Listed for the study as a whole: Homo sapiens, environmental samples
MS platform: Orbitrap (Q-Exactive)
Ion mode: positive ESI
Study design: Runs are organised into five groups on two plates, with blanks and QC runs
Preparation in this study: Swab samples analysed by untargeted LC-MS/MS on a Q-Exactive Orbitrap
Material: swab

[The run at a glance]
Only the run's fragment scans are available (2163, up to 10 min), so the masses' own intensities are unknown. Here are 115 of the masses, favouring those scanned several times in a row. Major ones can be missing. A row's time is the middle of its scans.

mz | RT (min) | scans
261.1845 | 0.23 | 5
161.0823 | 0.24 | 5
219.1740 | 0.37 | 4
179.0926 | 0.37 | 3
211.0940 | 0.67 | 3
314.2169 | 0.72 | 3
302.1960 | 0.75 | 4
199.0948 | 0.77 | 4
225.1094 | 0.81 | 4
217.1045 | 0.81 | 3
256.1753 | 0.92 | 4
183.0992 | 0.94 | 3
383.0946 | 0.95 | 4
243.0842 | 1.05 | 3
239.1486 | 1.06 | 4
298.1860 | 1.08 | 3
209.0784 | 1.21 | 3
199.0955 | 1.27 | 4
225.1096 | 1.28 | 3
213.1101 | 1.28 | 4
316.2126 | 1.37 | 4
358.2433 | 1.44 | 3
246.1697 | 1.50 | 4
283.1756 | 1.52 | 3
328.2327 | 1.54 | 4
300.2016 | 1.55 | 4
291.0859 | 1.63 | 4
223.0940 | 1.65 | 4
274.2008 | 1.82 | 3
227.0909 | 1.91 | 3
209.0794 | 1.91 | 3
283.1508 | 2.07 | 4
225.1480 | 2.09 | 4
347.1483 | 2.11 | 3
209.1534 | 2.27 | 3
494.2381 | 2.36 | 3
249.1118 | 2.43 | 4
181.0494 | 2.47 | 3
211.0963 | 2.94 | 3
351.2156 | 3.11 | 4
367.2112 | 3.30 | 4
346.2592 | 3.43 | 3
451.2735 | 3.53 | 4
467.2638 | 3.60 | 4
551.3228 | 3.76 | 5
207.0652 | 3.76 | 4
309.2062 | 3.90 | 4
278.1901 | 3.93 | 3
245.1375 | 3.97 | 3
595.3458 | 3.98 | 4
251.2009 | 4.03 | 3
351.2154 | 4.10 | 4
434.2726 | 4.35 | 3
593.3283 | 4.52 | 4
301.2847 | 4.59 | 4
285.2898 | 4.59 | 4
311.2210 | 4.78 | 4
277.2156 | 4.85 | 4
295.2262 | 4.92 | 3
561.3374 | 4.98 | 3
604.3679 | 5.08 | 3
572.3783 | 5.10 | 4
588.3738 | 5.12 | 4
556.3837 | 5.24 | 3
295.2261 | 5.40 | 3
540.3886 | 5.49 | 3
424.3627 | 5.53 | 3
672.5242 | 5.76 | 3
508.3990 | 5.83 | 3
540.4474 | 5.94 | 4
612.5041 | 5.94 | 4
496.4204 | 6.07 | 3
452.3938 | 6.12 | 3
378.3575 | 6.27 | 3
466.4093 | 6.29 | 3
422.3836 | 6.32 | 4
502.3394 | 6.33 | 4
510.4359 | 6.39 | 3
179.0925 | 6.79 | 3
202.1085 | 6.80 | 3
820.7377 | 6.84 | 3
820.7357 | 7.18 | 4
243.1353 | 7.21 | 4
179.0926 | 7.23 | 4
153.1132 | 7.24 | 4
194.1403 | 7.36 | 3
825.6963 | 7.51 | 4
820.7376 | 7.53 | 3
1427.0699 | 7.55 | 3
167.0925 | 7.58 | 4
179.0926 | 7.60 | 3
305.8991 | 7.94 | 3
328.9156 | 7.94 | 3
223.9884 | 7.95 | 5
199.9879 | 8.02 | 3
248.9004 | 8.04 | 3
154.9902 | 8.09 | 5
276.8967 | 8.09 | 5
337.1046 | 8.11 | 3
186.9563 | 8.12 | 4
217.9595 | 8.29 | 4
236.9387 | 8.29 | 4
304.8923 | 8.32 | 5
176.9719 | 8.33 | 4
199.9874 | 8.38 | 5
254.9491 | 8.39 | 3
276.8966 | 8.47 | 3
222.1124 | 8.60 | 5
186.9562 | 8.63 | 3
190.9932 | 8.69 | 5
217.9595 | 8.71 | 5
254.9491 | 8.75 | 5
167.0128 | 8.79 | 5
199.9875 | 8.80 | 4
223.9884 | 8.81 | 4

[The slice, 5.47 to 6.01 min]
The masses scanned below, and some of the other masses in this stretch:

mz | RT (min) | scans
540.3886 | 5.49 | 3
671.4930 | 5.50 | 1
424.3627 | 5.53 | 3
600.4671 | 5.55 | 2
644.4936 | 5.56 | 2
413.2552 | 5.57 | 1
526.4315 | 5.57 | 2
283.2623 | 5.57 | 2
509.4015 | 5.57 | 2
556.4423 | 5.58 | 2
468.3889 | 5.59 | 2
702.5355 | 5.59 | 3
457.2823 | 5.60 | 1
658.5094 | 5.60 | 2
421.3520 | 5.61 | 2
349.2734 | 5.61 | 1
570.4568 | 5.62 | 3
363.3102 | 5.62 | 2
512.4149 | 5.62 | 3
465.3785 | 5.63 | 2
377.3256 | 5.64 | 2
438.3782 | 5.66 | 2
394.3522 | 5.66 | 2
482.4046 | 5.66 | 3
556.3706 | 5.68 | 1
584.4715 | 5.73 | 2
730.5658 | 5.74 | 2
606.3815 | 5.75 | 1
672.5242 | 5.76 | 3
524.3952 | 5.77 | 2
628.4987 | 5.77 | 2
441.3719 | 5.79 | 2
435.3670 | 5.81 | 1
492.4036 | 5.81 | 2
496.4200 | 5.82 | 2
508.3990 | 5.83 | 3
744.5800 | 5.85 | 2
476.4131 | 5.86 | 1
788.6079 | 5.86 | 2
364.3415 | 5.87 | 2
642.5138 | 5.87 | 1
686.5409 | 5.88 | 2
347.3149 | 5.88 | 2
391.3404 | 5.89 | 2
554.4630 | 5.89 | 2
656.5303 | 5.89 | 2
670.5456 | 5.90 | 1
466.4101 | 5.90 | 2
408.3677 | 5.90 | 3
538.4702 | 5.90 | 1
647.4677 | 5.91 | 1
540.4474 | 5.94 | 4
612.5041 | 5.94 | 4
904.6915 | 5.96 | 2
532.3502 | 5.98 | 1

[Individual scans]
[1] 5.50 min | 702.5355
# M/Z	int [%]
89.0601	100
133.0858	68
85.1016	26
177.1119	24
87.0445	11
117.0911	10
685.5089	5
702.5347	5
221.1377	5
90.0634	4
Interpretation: Likely formula C35H72O12 ([M+NH4]+, ion C35H76NO12+).
Peak formulas, by exact mass:
  85.1016: C6H13+
  87.0445: C4H7O2+
  89.0601: C4H9O2+
  117.0911: C6H13O2+
  133.0858: C6H13O3+
  177.1119: C8H17O4+
  221.1377: C10H21O5+
  685.5089: C35H73O12+ (NH3 lost)
  702.5347: precursor
Candidates for C35H72O12 [M+NH4]+, with the chance of each:
  CCCCCCCCCCCCCOCCOCCOCCOCCOCCOCCOCCOCCOCCOCCOCCO 47%
  CC(C)CCCCCCCCCCOCCOCCOCCOCCOCCOCCOCCOCCOCCOCCOCCO 4%
  other 49%

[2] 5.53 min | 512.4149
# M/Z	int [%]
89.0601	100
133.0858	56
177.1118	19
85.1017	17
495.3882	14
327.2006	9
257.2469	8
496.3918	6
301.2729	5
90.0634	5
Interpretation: [M+NH4]+ of C26H54O8; probably Dodecylheptaglycol, CCCCCCCCCCCCOCCOCCOCCOCCOCCOCCOCCO or a near isomer.
Peak formulas, by exact mass:
  85.1017: C6H13+
  89.0601: C4H9O2+
  133.0858: C6H13O3+
  177.1118: C8H17O4+
  257.2469: C16H33O2+
  327.2006: C14H31O8+ (C12H27N lost)
  495.3882: C26H55O8+ (NH3 lost)

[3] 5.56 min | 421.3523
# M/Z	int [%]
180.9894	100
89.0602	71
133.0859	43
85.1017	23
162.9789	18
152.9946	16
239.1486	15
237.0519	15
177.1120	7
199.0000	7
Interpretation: Likely formula C23H48O6 ([M+H]+, ion C23H49O6+). Likely class: Organooxygen compounds.
Peak formulas, by exact mass:
  85.1017: C6H13+
  239.1486: C10H23O6+ (C13H26 lost)

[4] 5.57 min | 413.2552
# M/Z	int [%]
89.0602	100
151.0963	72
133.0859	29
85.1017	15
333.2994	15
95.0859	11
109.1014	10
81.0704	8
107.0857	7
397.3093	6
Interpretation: Neutral losses: SO3 to 333.2994. Fragments with one fitting formula: 109.1014 C8H13+, 107.0857 C8H11+, 95.0859 C7H11+, 89.0602 C4H9O2+, 85.1017 C6H13+, 81.0704 C6H9+. Often a marker: 89.0602 (polyethylene glycol unit); isomers are possible. Ranked ion formulas (unconfirmed): C19H41O7S+ 0.13.

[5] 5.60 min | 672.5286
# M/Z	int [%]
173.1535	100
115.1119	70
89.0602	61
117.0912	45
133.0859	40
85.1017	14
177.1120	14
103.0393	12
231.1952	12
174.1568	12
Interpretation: Best ion formula, uncertain: C34H74NO11+. This scan alone may not settle the call.
Peak formulas, by exact mass:
  85.1017: C6H13+
  89.0602: C4H9O2+
  103.0393: C4H7O3+
  115.1119: C7H15O+
  117.0912: C6H13O2+
  133.0859: C6H13O3+
  173.1535: C10H21O2+
  177.1120: C8H17O4+
  231.1952: C13H27O3+
Candidates for C34H70O11 [M+NH4]+, with the chance of each:
  CCCCCCCCCCCCCCOCCOCCOCCOCCOCCOCCOCCOCCOCCOCCO 13%
  other 87%

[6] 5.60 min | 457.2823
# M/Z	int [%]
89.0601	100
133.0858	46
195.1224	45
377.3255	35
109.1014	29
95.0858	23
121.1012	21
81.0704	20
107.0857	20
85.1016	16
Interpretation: Best ion formula, uncertain: C25H45O3S2+. This scan alone may not settle the call.
Peak formulas, by exact mass:
  81.0704: C6H9+
  85.1016: C6H13+
  95.0858: C7H11+
  107.0857: C8H11+
  109.1014: C8H13+
  121.1012: C9H13+
  377.3255: C25H45S+ (SO3 lost)

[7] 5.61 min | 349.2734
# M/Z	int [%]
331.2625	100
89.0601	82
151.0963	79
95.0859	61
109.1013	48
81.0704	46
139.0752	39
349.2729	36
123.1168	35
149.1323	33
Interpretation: Likely formula C22H36O3 ([M+H]+, ion C22H37O3+).
Peak formulas, by exact mass:
  81.0704: C6H9+
  95.0859: C7H11+
  109.1013: C8H13+
  123.1168: C9H15+
  139.0752: C8H11O2+
  149.1323: C11H17+
  331.2625: C22H35O2+ (H2O lost)
  349.2729: precursor

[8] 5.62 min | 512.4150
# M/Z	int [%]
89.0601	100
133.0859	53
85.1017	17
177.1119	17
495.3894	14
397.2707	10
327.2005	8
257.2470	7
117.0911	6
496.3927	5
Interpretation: [M+NH4]+ of C26H54O8; a weak lead is Dodecylheptaglycol, CCCCCCCCCCCCOCCOCCOCCOCCOCCOCCOCCO or something close to it.
Peak formulas, by exact mass:
  85.1017: C6H13+
  89.0601: C4H9O2+
  117.0911: C6H13O2+
  133.0859: C6H13O3+
  177.1119: C8H17O4+
  257.2470: C16H33O2+
  327.2005: C14H31O8+ (C12H27N lost)
  495.3894: C26H55O8+ (NH3 lost)

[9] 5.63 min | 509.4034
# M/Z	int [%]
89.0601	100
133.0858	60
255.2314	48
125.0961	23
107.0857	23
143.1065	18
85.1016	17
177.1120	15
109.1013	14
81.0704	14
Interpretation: Likely formula C27H56O8 ([M+H]+, ion C27H57O8+).
Peak formulas, by exact mass:
  81.0704: C6H9+
  85.1016: C6H13+
  107.0857: C8H11+
  109.1013: C8H13+
  125.0961: C8H13O+
  143.1065: C8H15O2+
  255.2314: C16H31O2+
Candidates for C27H56O8 [M+H]+, with the chance of each:
  CCCCCCCCCCCCCOCCOCCOCCOCCOCCOCCOCCO 11%
  CC(C)CCCCCCCCCCOCCOCCOCCOCCOCCOCCOCCO 5%
  other 84%

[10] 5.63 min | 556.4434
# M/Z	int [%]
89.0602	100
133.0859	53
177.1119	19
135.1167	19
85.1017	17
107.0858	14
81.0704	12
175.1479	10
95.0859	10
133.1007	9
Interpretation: Likely formula C28H58O9 ([M+NH4]+, ion C28H62NO9+). This scan alone may not settle the call.
Peak formulas, by exact mass:
  81.0704: C6H9+
  85.1017: C6H13+
  89.0602: C4H9O2+
  95.0859: C7H11+
  107.0858: C8H11+
  133.0859: C6H13O3+
  133.1007: C10H13+
  135.1167: C10H15+
  175.1479: C13H19+
  177.1119: C8H17O4+
Candidates for C28H58O9 [M+NH4]+, with the chance of each:
  Octaethylene glycol monododecyl ether, CCCCCCCCCCCCOCCOCCOCCOCCOCCOCCOCCOCCO 41%
  other 59%

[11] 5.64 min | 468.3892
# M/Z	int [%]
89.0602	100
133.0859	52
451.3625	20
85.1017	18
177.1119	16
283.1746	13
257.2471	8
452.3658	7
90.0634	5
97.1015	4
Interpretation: Likely formula C24H50O7 ([M+NH4]+, ion C24H54NO7+).
Peak formulas, by exact mass:
  85.1017: C6H13+
  97.1015: C7H13+
  257.2471: C16H33O2+
  283.1746: C12H27O7+ (C12H27N lost)
  451.3625: C24H51O7+ (NH3 lost)
Candidates for C24H50O7 [M+NH4]+, with the chance of each:
  Hexaethylene glycol monododecyl ether, CCCCCCCCCCCCOCCOCCOCCOCCOCCOCCO 38%
  CCCCCCCCCCC(C)OCCOCCOCCOCCOCCOCCO (in silico) 5%
  other 57%

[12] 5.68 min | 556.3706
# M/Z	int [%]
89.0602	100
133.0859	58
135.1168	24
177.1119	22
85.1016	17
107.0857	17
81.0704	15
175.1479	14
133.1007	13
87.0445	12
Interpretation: Fragments with one fitting formula: 135.1168 C10H15+, 133.1007 C10H13+, 133.0859 C6H13O3+, 107.0857 C8H11+, 89.0602 C4H9O2+, 87.0445 C4H7O2+, 85.1016 C6H13+, 81.0704 C6H9+. Often a marker: 133.0859 (polyethylene glycol unit), 89.0602 (polyethylene glycol unit); isomers are possible.

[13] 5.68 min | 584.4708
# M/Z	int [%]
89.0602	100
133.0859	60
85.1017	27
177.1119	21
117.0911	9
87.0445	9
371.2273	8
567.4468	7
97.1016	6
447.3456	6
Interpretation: [M+NH4]+ of C30H62O9; a weak lead is CCCCCCCCCCCCCCOCCOCCOCCOCCOCCOCCOCCOCCO or something close to it.
Peak formulas, by exact mass:
  85.1017: C6H13+
  87.0445: C4H7O2+
  89.0602: C4H9O2+
  97.1016: C7H13+
  117.0911: C6H13O2+
  133.0859: C6H13O3+
  177.1119: C8H17O4+
  371.2273: C16H35O9+
  567.4468: C30H63O9+ (NH3 lost)

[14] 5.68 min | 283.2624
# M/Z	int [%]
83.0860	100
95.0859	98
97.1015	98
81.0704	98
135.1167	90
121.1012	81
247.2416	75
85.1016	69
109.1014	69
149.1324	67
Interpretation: Likely formula C18H34O2 ([M+H]+, ion C18H35O2+).
Peak formulas, by exact mass:
  81.0704: C6H9+
  83.0860: C6H11+
  85.1016: C6H13+ (C12H22O2 lost)
  95.0859: C7H11+ (C11H24O2 lost)
  97.1015: C7H13+ (C11H22O2 lost)
  109.1014: C8H13+ (C10H22O2 lost)
  121.1012: C9H13+
  135.1167: C10H15+
  149.1324: C11H17+
  247.2416: C18H31+ (2 H2O lost)

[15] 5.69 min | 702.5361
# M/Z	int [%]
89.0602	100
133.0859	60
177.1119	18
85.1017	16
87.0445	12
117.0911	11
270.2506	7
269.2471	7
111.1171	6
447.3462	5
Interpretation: Likely formula C35H72O12 ([M+NH4]+, ion C35H76NO12+).
Peak formulas, by exact mass:
  85.1017: C6H13+
  87.0445: C4H7O2+
  89.0602: C4H9O2+
  111.1171: C8H15+
  117.0911: C6H13O2+
  133.0859: C6H13O3+
  177.1119: C8H17O4+
  269.2471: C17H33O2+
Candidates for C35H72O12 [M+NH4]+, with the chance of each:
  CCCCCCCCCCCCCOCCOCCOCCOCCOCCOCCOCCOCCOCCOCCOCCO 47%
  CC(C)CCCCCCCCCCOCCOCCOCCOCCOCCOCCOCCOCCOCCOCCOCCO 4%
  other 49%

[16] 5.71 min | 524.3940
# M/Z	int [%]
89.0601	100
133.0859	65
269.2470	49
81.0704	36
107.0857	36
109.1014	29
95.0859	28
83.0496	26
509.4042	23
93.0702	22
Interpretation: Likely formula C30H50O6 ([M+NH4]+, ion C30H54NO6+).
Peak formulas, by exact mass:
  81.0704: C6H9+
  83.0496: C5H7O+
  93.0702: C7H9+
  95.0859: C7H11+
  107.0857: C8H11+
  109.1014: C8H13+
  269.2470: C17H33O2+

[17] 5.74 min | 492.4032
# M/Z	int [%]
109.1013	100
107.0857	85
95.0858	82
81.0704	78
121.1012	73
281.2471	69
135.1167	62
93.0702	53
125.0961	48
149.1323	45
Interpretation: Likely formula C30H50O4 ([M+NH4]+, ion C30H54NO4+). Likely class: Prenol lipids.
Peak formulas, by exact mass:
  81.0704: C6H9+
  93.0702: C7H9+
  95.0858: C7H11+
  107.0857: C8H11+
  109.1013: C8H13+
  121.1012: C9H13+
  125.0961: C8H13O+
  135.1167: C10H15+
  149.1323: C11H17+
  281.2471: C18H33O2+
Candidates for C30H50O4 [M+NH4]+, with the chance of each:
  eichlerianic acid, C=C(C)C1CCC2(C)C(CCC3C(C4(C)CCC(C(C)(C)O)O4)CCC32C)C1(C)CCC(=O)O 34%
  CC(C)=CCCC(C)=CCCC(C)=CCCC=C(C)CC=CC1(C)CCC(C(C)(C)OO)OO1 5%
  C=C(C)C(=O)CCC(C)(O)C1CCC2(C)C1C(O)CC1C3(C)CCC(O)C(C)(C)C3CCC12C 5%
  other 56%

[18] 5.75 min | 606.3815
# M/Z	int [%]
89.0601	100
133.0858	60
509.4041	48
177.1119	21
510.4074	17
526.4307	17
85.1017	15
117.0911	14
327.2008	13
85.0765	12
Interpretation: Fragments with one fitting formula: 117.0911 C6H13O2+, 89.0601 C4H9O2+, 85.1017 C6H13+, 85.0765 C4H9N2+. Often a marker: 89.0601 (polyethylene glycol unit); isomers are possible.

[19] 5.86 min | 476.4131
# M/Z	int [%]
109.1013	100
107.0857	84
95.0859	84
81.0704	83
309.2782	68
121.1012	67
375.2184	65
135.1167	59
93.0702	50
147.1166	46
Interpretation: Fragments with one fitting formula: 147.1166 C11H15+, 135.1167 C10H15+, 121.1012 C9H13+, 109.1013 C8H13+, 107.0857 C8H11+, 95.0859 C7H11+, 93.0702 C7H9+, 81.0704 C6H9+. Ranked ion formulas (unconfirmed): C27H58NO3S+ 0.12.

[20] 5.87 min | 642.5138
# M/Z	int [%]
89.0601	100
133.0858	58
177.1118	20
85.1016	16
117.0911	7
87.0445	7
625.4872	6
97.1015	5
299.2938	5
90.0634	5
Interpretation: [M+NH4]+ of C33H68O10; a weak lead is CCCCCCCCCCCCCCCOCCOCCOCCOCCOCCOCCOCCOCCOCCO or something close to it.
Peak formulas, by exact mass:
  85.1016: C6H13+
  87.0445: C4H7O2+
  89.0601: C4H9O2+
  97.1015: C7H13+
  117.0911: C6H13O2+
  133.0858: C6H13O3+
  177.1118: C8H17O4+
  299.2938: C19H39O2+
  625.4872: C33H69O10+ (NH3 lost)

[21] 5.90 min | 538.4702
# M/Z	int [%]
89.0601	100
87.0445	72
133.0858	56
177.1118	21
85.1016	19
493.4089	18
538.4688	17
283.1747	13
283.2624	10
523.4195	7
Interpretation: Best ion formula, uncertain: C29H64NO7+. This scan alone may not settle the call.
Peak formulas, by exact mass:
  85.1016: C6H13+
  87.0445: C4H7O2+
  283.1747: C12H27O7+
  283.2624: C18H35O2+
  493.4089: C27H57O7+ (C2H7N lost)
  538.4688: precursor

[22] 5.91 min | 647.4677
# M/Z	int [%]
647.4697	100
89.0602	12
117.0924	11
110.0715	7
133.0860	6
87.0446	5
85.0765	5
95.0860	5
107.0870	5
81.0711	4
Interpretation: Elutes with scan 20, and together they fit one molecule, C33H68O10, as [M+NH4]+ there and [M+Na]+ here. The ion is then C33H68NaO10+.

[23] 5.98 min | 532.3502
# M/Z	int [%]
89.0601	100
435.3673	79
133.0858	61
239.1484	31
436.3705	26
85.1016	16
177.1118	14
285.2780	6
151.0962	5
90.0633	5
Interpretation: [M+NH4]+ of C24H50O9S; a weak lead is CCCCCCCCCCCCCCOCCOCCOCCOCCOCCOS(=O)(=O)O or something close to it. Likely class: Organic sulfuric acids and derivatives.
Peak formulas, by exact mass:
  85.1016: C6H13+
  89.0601: C4H9O2+
  133.0858: C6H13O3+
  151.0962: C6H15O4+
  177.1118: C8H17O4+
  239.1484: C10H23O6+
  285.2780: C18H37O2+
  435.3673: C24H51O6+ (H3NO3S lost)

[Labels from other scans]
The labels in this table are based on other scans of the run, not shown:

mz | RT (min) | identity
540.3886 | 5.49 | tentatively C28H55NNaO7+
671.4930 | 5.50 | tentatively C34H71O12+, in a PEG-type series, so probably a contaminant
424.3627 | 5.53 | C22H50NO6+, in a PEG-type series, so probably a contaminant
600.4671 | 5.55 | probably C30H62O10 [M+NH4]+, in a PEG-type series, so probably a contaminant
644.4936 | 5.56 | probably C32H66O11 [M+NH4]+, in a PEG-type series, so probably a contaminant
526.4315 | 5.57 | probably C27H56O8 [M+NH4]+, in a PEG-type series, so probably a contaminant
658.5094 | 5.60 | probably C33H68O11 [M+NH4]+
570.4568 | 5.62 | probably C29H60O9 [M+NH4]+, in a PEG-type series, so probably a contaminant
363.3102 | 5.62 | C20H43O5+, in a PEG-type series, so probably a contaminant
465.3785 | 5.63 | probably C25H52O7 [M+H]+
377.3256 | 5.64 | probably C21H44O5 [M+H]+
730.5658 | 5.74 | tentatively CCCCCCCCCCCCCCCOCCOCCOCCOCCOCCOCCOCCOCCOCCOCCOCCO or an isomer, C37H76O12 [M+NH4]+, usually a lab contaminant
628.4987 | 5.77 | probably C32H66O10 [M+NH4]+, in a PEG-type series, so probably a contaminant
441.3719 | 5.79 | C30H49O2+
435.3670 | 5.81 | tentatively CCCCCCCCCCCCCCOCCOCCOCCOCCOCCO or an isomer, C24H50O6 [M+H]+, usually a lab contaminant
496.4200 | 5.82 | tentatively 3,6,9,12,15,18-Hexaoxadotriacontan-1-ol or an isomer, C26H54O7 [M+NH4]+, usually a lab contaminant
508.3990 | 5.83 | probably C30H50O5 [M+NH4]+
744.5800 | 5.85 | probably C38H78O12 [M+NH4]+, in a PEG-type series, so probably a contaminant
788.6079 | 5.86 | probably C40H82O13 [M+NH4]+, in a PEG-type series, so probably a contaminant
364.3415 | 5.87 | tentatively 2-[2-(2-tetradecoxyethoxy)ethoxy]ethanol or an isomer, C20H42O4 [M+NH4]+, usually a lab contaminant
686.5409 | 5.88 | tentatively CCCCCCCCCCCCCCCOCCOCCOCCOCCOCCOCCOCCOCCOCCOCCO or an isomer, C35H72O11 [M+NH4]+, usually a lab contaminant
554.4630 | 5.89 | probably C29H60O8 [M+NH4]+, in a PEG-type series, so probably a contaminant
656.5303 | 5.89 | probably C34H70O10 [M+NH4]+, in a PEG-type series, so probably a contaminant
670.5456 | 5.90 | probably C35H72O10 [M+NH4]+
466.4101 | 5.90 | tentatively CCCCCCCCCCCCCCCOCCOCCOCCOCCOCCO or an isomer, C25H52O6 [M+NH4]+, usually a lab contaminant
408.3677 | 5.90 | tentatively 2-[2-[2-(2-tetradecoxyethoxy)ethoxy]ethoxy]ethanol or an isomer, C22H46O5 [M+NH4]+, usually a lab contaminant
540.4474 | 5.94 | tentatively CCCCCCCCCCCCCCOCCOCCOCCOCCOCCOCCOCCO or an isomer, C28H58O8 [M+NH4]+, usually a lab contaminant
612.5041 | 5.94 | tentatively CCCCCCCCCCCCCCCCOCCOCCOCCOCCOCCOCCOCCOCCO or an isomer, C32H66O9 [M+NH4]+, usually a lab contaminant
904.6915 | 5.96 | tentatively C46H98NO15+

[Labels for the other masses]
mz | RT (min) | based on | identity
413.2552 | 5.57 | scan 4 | unassigned
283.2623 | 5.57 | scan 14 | probably C18H34O2 [M+H]+
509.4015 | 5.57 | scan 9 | probably C27H56O8 [M+H]+
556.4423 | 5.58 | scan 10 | probably C28H58O9 [M+NH4]+, in a PEG-type series, so probably a contaminant
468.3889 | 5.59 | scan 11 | probably C24H50O7 [M+NH4]+, in a PEG-type series, so probably a contaminant
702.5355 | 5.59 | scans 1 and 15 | probably C35H72O12 [M+NH4]+
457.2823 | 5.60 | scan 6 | tentatively C25H45O3S2+
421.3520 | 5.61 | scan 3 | probably C23H48O6 [M+H]+
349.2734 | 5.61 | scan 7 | probably C22H36O3 [M+H]+
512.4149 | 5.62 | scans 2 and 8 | likely Dodecylheptaglycol or an isomer, C26H54O8 [M+NH4]+, usually a lab contaminant
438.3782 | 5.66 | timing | probably [M+NH4]+ of the molecule that gives 421.3520 (C23H48O6)
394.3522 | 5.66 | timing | probably [M+NH4]+ of the molecule that gives 377.3256 (C21H44O5)
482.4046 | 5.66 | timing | probably [M+NH4]+ of the molecule that gives 465.3785 (C25H52O7)
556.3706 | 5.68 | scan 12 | unassigned
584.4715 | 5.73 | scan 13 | tentatively CCCCCCCCCCCCCCOCCOCCOCCOCCOCCOCCOCCOCCO or an isomer, C30H62O9 [M+NH4]+, usually a lab contaminant
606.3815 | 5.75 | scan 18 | unassigned
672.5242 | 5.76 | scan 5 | tentatively C34H74NO11+, in a PEG-type series, so probably a contaminant
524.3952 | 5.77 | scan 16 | probably C30H50O6 [M+NH4]+
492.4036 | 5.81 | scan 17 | probably C30H50O4 [M+NH4]+
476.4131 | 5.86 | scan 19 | unassigned
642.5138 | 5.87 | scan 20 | tentatively CCCCCCCCCCCCCCCOCCOCCOCCOCCOCCOCCOCCOCCOCCO or an isomer, C33H68O10 [M+NH4]+, usually a lab contaminant
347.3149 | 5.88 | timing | probably [M+H]+ of the molecule that gives 364.3415 (tentatively 2-[2-(2-tetradecoxyethoxy)ethoxy]ethanol or an isomer), usually a lab contaminant
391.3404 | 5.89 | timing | probably [M+H]+ of the molecule that gives 408.3677 (C22H46O5), usually a lab contaminant
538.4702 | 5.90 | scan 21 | tentatively C29H64NO7+
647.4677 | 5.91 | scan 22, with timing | probably [M+Na]+ of the molecule that gives 642.5138 (tentatively CCCCCCCCCCCCCCCOCCOCCOCCOCCOCCOCCOCCOCCOCCO or an isomer), usually a lab contaminant
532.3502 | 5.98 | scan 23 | tentatively CCCCCCCCCCCCCCOCCOCCOCCOCCOCCOS(=O)(=O)O or an isomer, C24H50O9S [M+NH4]+, usually a lab contaminant

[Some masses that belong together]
- At 5.61 min, 2 masses probably come from one molecule, C23H48O6: 421.3520 [M+H]+ and 438.3782 [M+NH4]+.
- At 5.63 min, 2 masses probably come from one molecule, C25H52O7: 465.3785 [M+H]+ and 482.4046 [M+NH4]+.
- At 5.64 min, 2 masses probably come from one molecule, C21H44O5: 377.3256 [M+H]+ and 394.3522 [M+NH4]+.
- At 5.87 min, 2 masses probably come from one molecule, tentatively 2-[2-(2-tetradecoxyethoxy)ethoxy]ethanol or an isomer (C20H42O4), usually a lab contaminant: 364.3415 [M+NH4]+ and 347.3149 [M+H]+.
- At 5.87 min, 2 masses probably come from one molecule, tentatively CCCCCCCCCCCCCCCOCCOCCOCCOCCOCCOCCOCCOCCOCCO or an isomer (C33H68O10), usually a lab contaminant: 642.5138 [M+NH4]+ and 647.4677 [M+Na]+.
- At 5.90 min, 2 masses probably come from one molecule, tentatively 2-[2-[2-(2-tetradecoxyethoxy)ethoxy]ethoxy]ethanol or an isomer (C22H46O5), usually a lab contaminant: 408.3677 [M+NH4]+ and 391.3404 [M+H]+.